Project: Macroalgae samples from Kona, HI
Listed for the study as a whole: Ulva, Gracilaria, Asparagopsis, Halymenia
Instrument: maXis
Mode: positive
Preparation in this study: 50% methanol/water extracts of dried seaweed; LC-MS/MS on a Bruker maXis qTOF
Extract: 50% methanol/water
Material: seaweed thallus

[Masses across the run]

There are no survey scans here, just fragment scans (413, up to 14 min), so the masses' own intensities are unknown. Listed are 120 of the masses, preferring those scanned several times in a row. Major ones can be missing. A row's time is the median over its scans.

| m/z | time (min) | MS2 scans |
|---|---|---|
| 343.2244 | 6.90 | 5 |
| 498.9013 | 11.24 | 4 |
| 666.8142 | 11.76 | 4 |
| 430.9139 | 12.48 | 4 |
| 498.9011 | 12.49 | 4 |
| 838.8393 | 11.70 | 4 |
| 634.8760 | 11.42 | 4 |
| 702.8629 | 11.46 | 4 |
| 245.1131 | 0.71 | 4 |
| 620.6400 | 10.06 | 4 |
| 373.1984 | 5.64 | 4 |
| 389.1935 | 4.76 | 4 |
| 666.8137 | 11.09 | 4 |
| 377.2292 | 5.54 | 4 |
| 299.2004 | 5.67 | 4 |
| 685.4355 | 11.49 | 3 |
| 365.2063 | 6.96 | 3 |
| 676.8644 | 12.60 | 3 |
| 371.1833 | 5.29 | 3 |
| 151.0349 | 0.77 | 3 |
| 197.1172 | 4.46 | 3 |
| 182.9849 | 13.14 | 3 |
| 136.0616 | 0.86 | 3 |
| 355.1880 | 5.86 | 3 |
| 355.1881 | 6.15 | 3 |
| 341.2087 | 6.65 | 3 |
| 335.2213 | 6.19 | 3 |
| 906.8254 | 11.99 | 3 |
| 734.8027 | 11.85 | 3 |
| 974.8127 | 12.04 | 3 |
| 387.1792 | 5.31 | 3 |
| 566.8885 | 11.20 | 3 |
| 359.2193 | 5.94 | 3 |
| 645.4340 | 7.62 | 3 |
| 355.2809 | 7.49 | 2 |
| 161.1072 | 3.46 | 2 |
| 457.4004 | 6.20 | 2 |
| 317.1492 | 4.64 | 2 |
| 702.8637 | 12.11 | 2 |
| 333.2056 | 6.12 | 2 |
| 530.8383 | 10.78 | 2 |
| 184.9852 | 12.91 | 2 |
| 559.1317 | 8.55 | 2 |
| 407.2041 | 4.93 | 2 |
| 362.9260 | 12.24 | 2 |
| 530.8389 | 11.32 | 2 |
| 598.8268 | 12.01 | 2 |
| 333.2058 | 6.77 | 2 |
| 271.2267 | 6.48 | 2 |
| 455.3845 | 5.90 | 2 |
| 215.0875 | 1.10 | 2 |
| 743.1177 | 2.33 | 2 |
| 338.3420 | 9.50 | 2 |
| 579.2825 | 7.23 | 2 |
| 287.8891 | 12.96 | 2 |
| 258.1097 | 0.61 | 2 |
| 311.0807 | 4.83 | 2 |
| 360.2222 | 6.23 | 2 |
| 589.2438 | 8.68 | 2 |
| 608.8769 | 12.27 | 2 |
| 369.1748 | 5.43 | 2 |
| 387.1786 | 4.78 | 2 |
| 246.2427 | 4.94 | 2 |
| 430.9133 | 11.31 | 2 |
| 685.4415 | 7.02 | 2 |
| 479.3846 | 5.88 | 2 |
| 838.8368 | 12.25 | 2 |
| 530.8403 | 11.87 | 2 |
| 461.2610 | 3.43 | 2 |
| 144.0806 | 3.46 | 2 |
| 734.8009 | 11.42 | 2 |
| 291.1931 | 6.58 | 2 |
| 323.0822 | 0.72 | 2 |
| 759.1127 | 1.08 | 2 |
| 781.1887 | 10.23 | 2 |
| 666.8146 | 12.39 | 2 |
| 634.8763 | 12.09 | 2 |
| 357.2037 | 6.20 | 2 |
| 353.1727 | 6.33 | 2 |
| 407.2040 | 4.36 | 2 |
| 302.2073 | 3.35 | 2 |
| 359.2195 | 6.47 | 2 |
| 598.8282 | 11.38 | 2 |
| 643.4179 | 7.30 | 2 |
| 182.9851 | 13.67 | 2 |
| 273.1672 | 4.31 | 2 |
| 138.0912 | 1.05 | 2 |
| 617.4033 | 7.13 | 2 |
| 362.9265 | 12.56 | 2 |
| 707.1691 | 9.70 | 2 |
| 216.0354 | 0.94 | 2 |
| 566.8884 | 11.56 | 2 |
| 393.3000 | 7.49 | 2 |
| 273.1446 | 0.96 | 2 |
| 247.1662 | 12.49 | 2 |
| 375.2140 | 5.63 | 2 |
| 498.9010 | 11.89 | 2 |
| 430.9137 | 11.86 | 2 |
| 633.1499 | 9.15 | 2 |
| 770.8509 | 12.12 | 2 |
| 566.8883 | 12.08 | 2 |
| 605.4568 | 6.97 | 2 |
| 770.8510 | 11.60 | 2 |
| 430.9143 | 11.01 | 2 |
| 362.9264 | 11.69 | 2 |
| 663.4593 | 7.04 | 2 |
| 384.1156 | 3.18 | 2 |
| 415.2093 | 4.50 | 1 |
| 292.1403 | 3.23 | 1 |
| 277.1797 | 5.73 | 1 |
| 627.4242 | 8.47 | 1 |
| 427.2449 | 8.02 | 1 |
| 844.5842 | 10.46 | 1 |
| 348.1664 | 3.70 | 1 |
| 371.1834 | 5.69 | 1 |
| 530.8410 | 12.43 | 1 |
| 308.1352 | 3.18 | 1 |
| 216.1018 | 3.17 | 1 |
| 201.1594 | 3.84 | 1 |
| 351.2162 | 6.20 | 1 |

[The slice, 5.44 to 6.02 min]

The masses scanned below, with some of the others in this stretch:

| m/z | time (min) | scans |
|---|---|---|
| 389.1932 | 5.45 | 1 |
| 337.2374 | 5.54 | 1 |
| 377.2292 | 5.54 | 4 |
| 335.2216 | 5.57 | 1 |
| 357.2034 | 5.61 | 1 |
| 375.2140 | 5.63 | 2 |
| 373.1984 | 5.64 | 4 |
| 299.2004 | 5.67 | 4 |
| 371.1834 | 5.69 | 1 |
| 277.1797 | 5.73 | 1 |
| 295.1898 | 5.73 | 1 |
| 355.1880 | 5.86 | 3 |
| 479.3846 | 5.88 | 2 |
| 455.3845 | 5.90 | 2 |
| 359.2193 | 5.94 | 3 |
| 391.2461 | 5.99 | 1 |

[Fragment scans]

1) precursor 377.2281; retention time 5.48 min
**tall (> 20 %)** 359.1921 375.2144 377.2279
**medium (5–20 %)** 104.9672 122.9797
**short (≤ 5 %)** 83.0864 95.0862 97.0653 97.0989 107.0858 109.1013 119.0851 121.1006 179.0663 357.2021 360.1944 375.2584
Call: Tentative composition C20H34NaO5+. This scan alone may not settle the call.

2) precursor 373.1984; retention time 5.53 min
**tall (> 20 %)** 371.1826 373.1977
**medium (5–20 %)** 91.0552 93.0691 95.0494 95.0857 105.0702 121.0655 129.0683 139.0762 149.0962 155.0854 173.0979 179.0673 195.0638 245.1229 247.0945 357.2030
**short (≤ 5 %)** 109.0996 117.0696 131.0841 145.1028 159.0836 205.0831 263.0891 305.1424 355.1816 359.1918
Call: Ion C20H30NaO5+, likely [M+Na]+ of C20H30O5; structure open.
Peak formulas, by exact mass:
  91.0552 C7H7+
  93.0691 C7H9+
  95.0494 C6H7O+
  95.0857 C7H11+
  105.0702 C8H9+
  117.0696 C9H9+
  121.0655 C8H9O+
  139.0762 C8H11O2+
  149.0962 C10H13O+
  155.0854 C12H11+
  179.0673 C8H12NaO3+
  195.0638 C8H12NaO4+
  205.0831 C10H14NaO3+
  247.0945 C12H16NaO4+
  263.0891 C12H16NaO5+
  373.1977 C20H30NaO5+ (precursor)
Structure candidates for C20H30O5 [M+Na]+, most likely first:
  Andrographolide, C=C1CCC2C(C)(CO)C(O)CCC2(C)C1CC=C1C(=O)OCC1O, p=0.10
  flexilarin G, C=C1C(=O)OC2(C)CCC1CC1OC1(C)CC=CC(C)(O)CCC2O, p=0.07
  C=C1C(=O)OC2(C)CCC1CC1OC1(C)CC(O)C=C(C)CCC2O, p=0.04
  C=C1CCC2C(C)(CO)C(O)CCC2(C)C1CC(O)C1=CCOC1=O, p=0.03
  other, p=0.76

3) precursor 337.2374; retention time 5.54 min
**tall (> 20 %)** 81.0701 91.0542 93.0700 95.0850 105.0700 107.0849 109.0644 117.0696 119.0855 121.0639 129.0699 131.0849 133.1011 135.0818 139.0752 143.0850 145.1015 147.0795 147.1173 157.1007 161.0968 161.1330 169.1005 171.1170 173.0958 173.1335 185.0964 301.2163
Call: Ion C20H33O4+, likely [M+H]+ of C20H32O4; structure open.
Peak formulas, by exact mass:
  81.0701 C6H9+
  91.0542 C7H7+
  93.0700 C7H9+
  95.0850 C7H11+
  105.0700 C8H9+
  107.0849 C8H11+
  109.0644 C7H9O+
  117.0696 C9H9+
  119.0855 C9H11+
  121.0639 C8H9O+
  129.0699 C10H9+
  131.0849 C10H11+
  133.1011 C10H13+
  139.0752 C8H11O2+
  143.0850 C11H11+
  145.1015 C11H13+
  147.1173 C11H15+
  157.1007 C12H13+
  161.0968 C11H13O+
  161.1330 C12H17+
  169.1005 C13H13+
  171.1170 C13H15+
  173.0958 C12H13O+
  173.1335 C13H17+
  185.0964 C13H13O+
  301.2163 C20H29O2+ (2 H2O lost)

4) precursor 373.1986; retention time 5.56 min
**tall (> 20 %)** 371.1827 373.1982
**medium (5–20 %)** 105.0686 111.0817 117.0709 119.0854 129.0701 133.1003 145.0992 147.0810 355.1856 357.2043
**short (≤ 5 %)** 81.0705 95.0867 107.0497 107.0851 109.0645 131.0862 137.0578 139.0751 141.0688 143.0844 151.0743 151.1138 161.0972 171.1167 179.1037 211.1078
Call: Ion C20H30NaO5+, likely [M+Na]+ of C20H30O5; structure open.

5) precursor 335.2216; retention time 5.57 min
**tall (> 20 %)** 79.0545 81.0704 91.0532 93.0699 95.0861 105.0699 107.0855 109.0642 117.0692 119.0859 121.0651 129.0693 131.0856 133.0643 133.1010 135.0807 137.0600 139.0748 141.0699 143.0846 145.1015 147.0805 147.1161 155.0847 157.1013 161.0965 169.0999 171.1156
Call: Ion C20H31O4+, likely [M+H]+ of C20H30O4; structure open.
Peak formulas, by exact mass:
  79.0545 C6H7+
  81.0704 C6H9+
  93.0699 C7H9+
  95.0861 C7H11+
  105.0699 C8H9+
  107.0855 C8H11+
  109.0642 C7H9O+
  117.0692 C9H9+
  119.0859 C9H11+
  121.0651 C8H9O+
  129.0693 C10H9+
  131.0856 C10H11+
  133.0643 C9H9O+
  133.1010 C10H13+
  135.0807 C9H11O+
  137.0600 C8H9O2+
  139.0748 C8H11O2+
  141.0699 C11H9+
  143.0846 C11H11+
  145.1015 C11H13+
  147.0805 C10H11O+
  147.1161 C11H15+
  155.0847 C12H11+
  157.1013 C12H13+
  161.0965 C11H13O+
Structure candidates for C20H30O4 [M+H]+, most likely first:
  Prostaglandin J2, CCCCCC(O)C=CC1C(=O)C=CC1CC=CCCCC(=O)O, p=0.17
  other, p=0.83

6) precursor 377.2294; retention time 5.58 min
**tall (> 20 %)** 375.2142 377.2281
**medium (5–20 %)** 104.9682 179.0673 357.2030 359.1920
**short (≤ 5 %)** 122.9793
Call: Ion C20H34NaO5+, likely [M+Na]+ of C20H34O5; structure open.

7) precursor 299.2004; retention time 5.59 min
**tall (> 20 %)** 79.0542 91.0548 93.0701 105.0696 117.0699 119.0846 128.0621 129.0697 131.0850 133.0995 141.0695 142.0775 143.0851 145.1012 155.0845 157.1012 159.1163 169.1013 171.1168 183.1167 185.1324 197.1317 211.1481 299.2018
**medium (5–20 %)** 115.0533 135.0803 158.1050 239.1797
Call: Composition C20H27O2+; not identified further.
Peak formulas, by exact mass:
  79.0542 C6H7+
  91.0548 C7H7+
  93.0701 C7H9+
  105.0696 C8H9+
  115.0533 C9H7+
  117.0699 C9H9+
  128.0621 C10H8+•
  129.0697 C10H9+
  131.0850 C10H11+
  135.0803 C9H11O+
  141.0695 C11H9+
  142.0775 C11H10+•
  143.0851 C11H11+
  145.1012 C11H13+
  157.1012 C12H13+
  159.1163 C12H15+
  169.1013 C13H13+
  171.1168 C13H15+
  183.1167 C14H15+
  185.1324 C14H17+
  197.1317 C15H17+
  211.1481 C16H19+ (C4H8O2 lost)
  239.1797 C18H23+ (C2H4O2 lost)
  299.2018 C20H27O2+ (precursor)

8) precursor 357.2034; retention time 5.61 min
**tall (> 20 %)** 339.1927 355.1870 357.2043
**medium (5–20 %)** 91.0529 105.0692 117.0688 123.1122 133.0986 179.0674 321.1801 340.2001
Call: Comes out with scan 5, and together they fit one molecule, C20H30O4, as [M+H]+ there and [M+Na]+ here. So this ion is probably C20H30NaO4+.
Peak formulas, by exact mass:
  105.0692 C8H9+
  179.0674 C8H12NaO3+
  339.1927 C20H28NaO3+ (H2O lost)
  340.2001 C20H29NaO3+•
  357.2043 C20H30NaO4+ (precursor)

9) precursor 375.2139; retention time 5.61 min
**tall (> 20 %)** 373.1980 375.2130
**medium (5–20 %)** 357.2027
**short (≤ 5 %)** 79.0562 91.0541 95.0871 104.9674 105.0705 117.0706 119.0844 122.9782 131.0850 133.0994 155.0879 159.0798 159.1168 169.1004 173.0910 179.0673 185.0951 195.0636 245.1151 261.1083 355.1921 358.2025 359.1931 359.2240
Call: Ion C20H32NaO5+, likely [M+Na]+ of C20H32O5; structure open.

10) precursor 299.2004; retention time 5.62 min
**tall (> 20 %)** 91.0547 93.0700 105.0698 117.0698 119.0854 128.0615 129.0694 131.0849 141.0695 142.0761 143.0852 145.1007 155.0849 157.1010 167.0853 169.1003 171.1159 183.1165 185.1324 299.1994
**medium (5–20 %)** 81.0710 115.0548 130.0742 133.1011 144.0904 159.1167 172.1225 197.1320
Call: Composition C20H27O2+; not identified further.
Peak formulas, by exact mass:
  91.0547 C7H7+
  93.0700 C7H9+
  105.0698 C8H9+
  115.0548 C9H7+
  117.0698 C9H9+
  119.0854 C9H11+
  128.0615 C10H8+•
  129.0694 C10H9+
  131.0849 C10H11+
  133.1011 C10H13+
  141.0695 C11H9+
  143.0852 C11H11+
  145.1007 C11H13+
  155.0849 C12H11+
  157.1010 C12H13+
  159.1167 C12H15+
  167.0853 C13H11+
  169.1003 C13H13+
  183.1165 C14H15+
  185.1324 C14H17+
  197.1320 C15H17+
  299.1994 C20H27O2+ (precursor)

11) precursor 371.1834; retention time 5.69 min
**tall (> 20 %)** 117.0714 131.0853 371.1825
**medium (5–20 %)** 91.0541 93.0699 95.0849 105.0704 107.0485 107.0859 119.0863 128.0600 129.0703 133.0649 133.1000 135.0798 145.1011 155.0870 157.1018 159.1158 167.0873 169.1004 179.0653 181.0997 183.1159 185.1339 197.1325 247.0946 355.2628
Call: Tentative composition C20H28NaO5+. This scan alone may not settle the call.
Peak formulas, by exact mass:
  91.0541 C7H7+
  93.0699 C7H9+
  95.0849 C7H11+
  105.0704 C8H9+
  107.0485 C7H7O+
  107.0859 C8H11+
  119.0863 C9H11+
  129.0703 C10H9+
  131.0853 C10H11+
  133.0649 C9H9O+
  135.0798 C9H11O+
  145.1011 C11H13+
  157.1018 C12H13+
  169.1004 C13H13+
  197.1325 C15H17+
  247.0946 C12H16NaO4+
  371.1825 C20H28NaO5+ (precursor)

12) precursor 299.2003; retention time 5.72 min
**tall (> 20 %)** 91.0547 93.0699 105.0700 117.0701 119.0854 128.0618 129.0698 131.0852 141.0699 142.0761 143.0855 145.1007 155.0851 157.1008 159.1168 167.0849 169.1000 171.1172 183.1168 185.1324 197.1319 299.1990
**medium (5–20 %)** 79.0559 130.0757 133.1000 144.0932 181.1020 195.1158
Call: Composition C20H27O2+; not identified further.
Peak formulas, by exact mass:
  91.0547 C7H7+
  93.0699 C7H9+
  105.0700 C8H9+
  117.0701 C9H9+
  119.0854 C9H11+
  128.0618 C10H8+•
  129.0698 C10H9+
  131.0852 C10H11+
  141.0699 C11H9+
  143.0855 C11H11+
  144.0932 C11H12+•
  145.1007 C11H13+
  155.0851 C12H11+
  157.1008 C12H13+
  159.1168 C12H15+
  167.0849 C13H11+
  171.1172 C13H15+
  181.1020 C14H13+
  183.1168 C14H15+
  185.1324 C14H17+
  197.1319 C15H17+
  299.1990 C20H27O2+ (precursor)

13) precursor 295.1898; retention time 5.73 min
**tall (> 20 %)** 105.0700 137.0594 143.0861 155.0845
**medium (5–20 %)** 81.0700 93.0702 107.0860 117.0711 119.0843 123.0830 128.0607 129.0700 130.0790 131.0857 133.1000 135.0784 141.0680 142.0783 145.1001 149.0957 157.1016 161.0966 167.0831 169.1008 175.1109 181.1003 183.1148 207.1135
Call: Composition C17H27O4+; not identified further.
Peak formulas, by exact mass:
  81.0700 C6H9+
  93.0702 C7H9+
  105.0700 C8H9+
  107.0860 C8H11+
  129.0700 C10H9+
  131.0857 C10H11+
  137.0594 C8H9O2+
  142.0783 C11H10+•
  143.0861 C11H11+
  149.0957 C10H13O+
  157.1016 C12H13+
  161.0966 C11H13O+
  175.1109 C12H15O+
  181.1003 C14H13+

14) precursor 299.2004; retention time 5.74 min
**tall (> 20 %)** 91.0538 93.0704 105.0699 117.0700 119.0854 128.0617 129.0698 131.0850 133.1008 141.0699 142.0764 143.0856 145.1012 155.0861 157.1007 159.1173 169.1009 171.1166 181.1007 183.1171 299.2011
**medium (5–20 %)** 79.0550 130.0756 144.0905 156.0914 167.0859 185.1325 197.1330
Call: Composition C20H27O2+; not identified further.
Peak formulas, by exact mass:
  79.0550 C6H7+
  91.0538 C7H7+
  93.0704 C7H9+
  105.0699 C8H9+
  117.0700 C9H9+
  119.0854 C9H11+
  128.0617 C10H8+•
  129.0698 C10H9+
  131.0850 C10H11+
  133.1008 C10H13+
  141.0699 C11H9+
  143.0856 C11H11+
  145.1012 C11H13+
  155.0861 C12H11+
  157.1007 C12H13+
  159.1173 C12H15+
  167.0859 C13H11+
  169.1009 C13H13+
  171.1166 C13H15+
  181.1007 C14H13+
  183.1171 C14H15+
  185.1325 C14H17+
  197.1330 C15H17+
  299.2011 C20H27O2+ (precursor)

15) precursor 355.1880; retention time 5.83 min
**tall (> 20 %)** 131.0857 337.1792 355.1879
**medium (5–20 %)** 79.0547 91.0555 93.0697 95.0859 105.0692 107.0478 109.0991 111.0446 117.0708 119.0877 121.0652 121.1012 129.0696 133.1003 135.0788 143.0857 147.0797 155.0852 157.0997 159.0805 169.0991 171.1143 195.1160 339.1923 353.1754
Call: Ion C20H28NaO4+, likely [M+Na]+ of C20H28O4; structure open.
Peak formulas, by exact mass:
  79.0547 C6H7+
  93.0697 C7H9+
  95.0859 C7H11+
  105.0692 C8H9+
  107.0478 C5H8NaO+
  111.0446 C6H7O2+
  117.0708 C9H9+
  121.0652 C8H9O+
  121.1012 C9H13+
  129.0696 C10H9+
  131.0857 C10H11+
  133.1003 C10H13+
  135.0788 C7H12NaO+
  143.0857 C11H11+
  147.0797 C10H11O+
  155.0852 C12H11+
  159.0805 C11H11O+
  355.1879 C20H28NaO4+ (precursor)
Structure candidates for C20H28O4 [M+Na]+, most likely first:
  CC(C)(O)c1ccc2c(c1)C(O)CC1C(C)(C(=O)O)CCCC21C, p=0.06
  Horminone, CC(C)C1=C(O)C2=C(C(=O)C1=O)C1(C)CCCC(C)(C)C1CC2O, p=0.05
  other, p=0.89

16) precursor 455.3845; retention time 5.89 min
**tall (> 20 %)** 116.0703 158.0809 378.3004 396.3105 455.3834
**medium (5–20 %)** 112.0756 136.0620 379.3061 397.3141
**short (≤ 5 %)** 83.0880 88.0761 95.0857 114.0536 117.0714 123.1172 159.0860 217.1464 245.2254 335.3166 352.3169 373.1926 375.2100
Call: Composition C26H51N2O4+; not identified further. Class: Carboxylic acids and derivatives.
Peak formulas, by exact mass:
  88.0761 C4H10NO+
  95.0857 C7H11+
  112.0756 C6H10NO+
  116.0703 C5H10NO2+
  123.1172 C9H15+
  158.0809 C7H12NO3+
  378.3004 C23H40NO3+
  396.3105 C23H42NO4+ (C3H9N lost)
  455.3834 C26H51N2O4+ (precursor)

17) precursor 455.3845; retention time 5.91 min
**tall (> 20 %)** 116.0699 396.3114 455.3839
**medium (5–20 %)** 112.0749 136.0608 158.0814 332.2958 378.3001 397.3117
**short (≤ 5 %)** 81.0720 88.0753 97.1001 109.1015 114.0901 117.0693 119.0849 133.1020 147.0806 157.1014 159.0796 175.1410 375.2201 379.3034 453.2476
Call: Composition C26H51N2O4+; not identified further. Class: Carboxylic acids and derivatives.
Peak formulas, by exact mass:
  88.0753 C4H10NO+
  109.1015 C8H13+
  112.0749 C6H10NO+
  116.0699 C5H10NO2+
  117.0693 C9H9+
  119.0849 C9H11+
  133.1020 C10H13+
  136.0608 C4H10NO4+
  147.0806 C10H11O+
  157.1014 C12H13+
  158.0814 C7H12NO3+
  159.0796 C11H11O+
  378.3001 C23H40NO3+
  396.3114 C23H42NO4+ (C3H9N lost)
  455.3839 C26H51N2O4+ (precursor)

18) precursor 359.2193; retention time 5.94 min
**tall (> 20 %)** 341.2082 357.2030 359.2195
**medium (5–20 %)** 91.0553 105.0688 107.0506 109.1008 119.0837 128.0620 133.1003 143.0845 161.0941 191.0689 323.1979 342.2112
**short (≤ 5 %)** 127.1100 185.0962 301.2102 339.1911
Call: Composition C20H32NaO4+; not identified further.
Peak formulas, by exact mass:
  91.0553 C7H7+
  109.1008 C8H13+
  133.1003 C10H13+
  161.0941 C9H14NaO+
  185.0962 C13H13O+
  191.0689 C9H12NaO3+
  341.2082 C20H30NaO3+ (H2O lost)
  359.2195 C20H32NaO4+ (precursor)

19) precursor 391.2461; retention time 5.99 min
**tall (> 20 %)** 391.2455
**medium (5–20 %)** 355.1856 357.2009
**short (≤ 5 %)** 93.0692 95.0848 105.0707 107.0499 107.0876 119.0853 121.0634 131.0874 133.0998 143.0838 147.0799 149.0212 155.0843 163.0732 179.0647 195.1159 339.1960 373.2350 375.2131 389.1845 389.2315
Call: Tentative composition C21H36NaO5+. This scan alone may not settle the call.

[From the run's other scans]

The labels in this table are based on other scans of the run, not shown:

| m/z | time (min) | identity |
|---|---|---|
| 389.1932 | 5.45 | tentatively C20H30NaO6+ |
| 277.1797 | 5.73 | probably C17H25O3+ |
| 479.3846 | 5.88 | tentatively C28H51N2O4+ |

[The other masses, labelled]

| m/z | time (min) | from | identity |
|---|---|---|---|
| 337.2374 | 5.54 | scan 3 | probably C20H32O4 [M+H]+ |
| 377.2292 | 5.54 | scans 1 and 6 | probably C20H34O5 [M+Na]+ |
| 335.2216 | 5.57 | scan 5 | probably C20H30O4 [M+H]+ |
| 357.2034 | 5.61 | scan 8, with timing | probably [M+Na]+ of the molecule that gives 335.2216 (C20H30O4) |
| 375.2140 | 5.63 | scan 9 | probably C20H32O5 [M+Na]+ |
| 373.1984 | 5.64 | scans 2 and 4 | probably C20H30O5 [M+Na]+ |
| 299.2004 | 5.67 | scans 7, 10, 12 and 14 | C20H27O2+ |
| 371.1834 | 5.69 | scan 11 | tentatively C20H28NaO5+ |
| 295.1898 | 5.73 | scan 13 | C17H27O4+ |
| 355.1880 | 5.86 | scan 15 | probably C20H28O4 [M+Na]+ |
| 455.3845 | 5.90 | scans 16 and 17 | C26H51N2O4+ |
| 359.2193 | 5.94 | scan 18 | C20H32NaO4+ |
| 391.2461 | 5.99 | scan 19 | tentatively C21H36NaO5+ |

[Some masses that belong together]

- At 5.57 min, 2 masses probably come from one molecule, C20H30O4: 335.2216 [M+H]+ and 357.2034 [M+Na]+.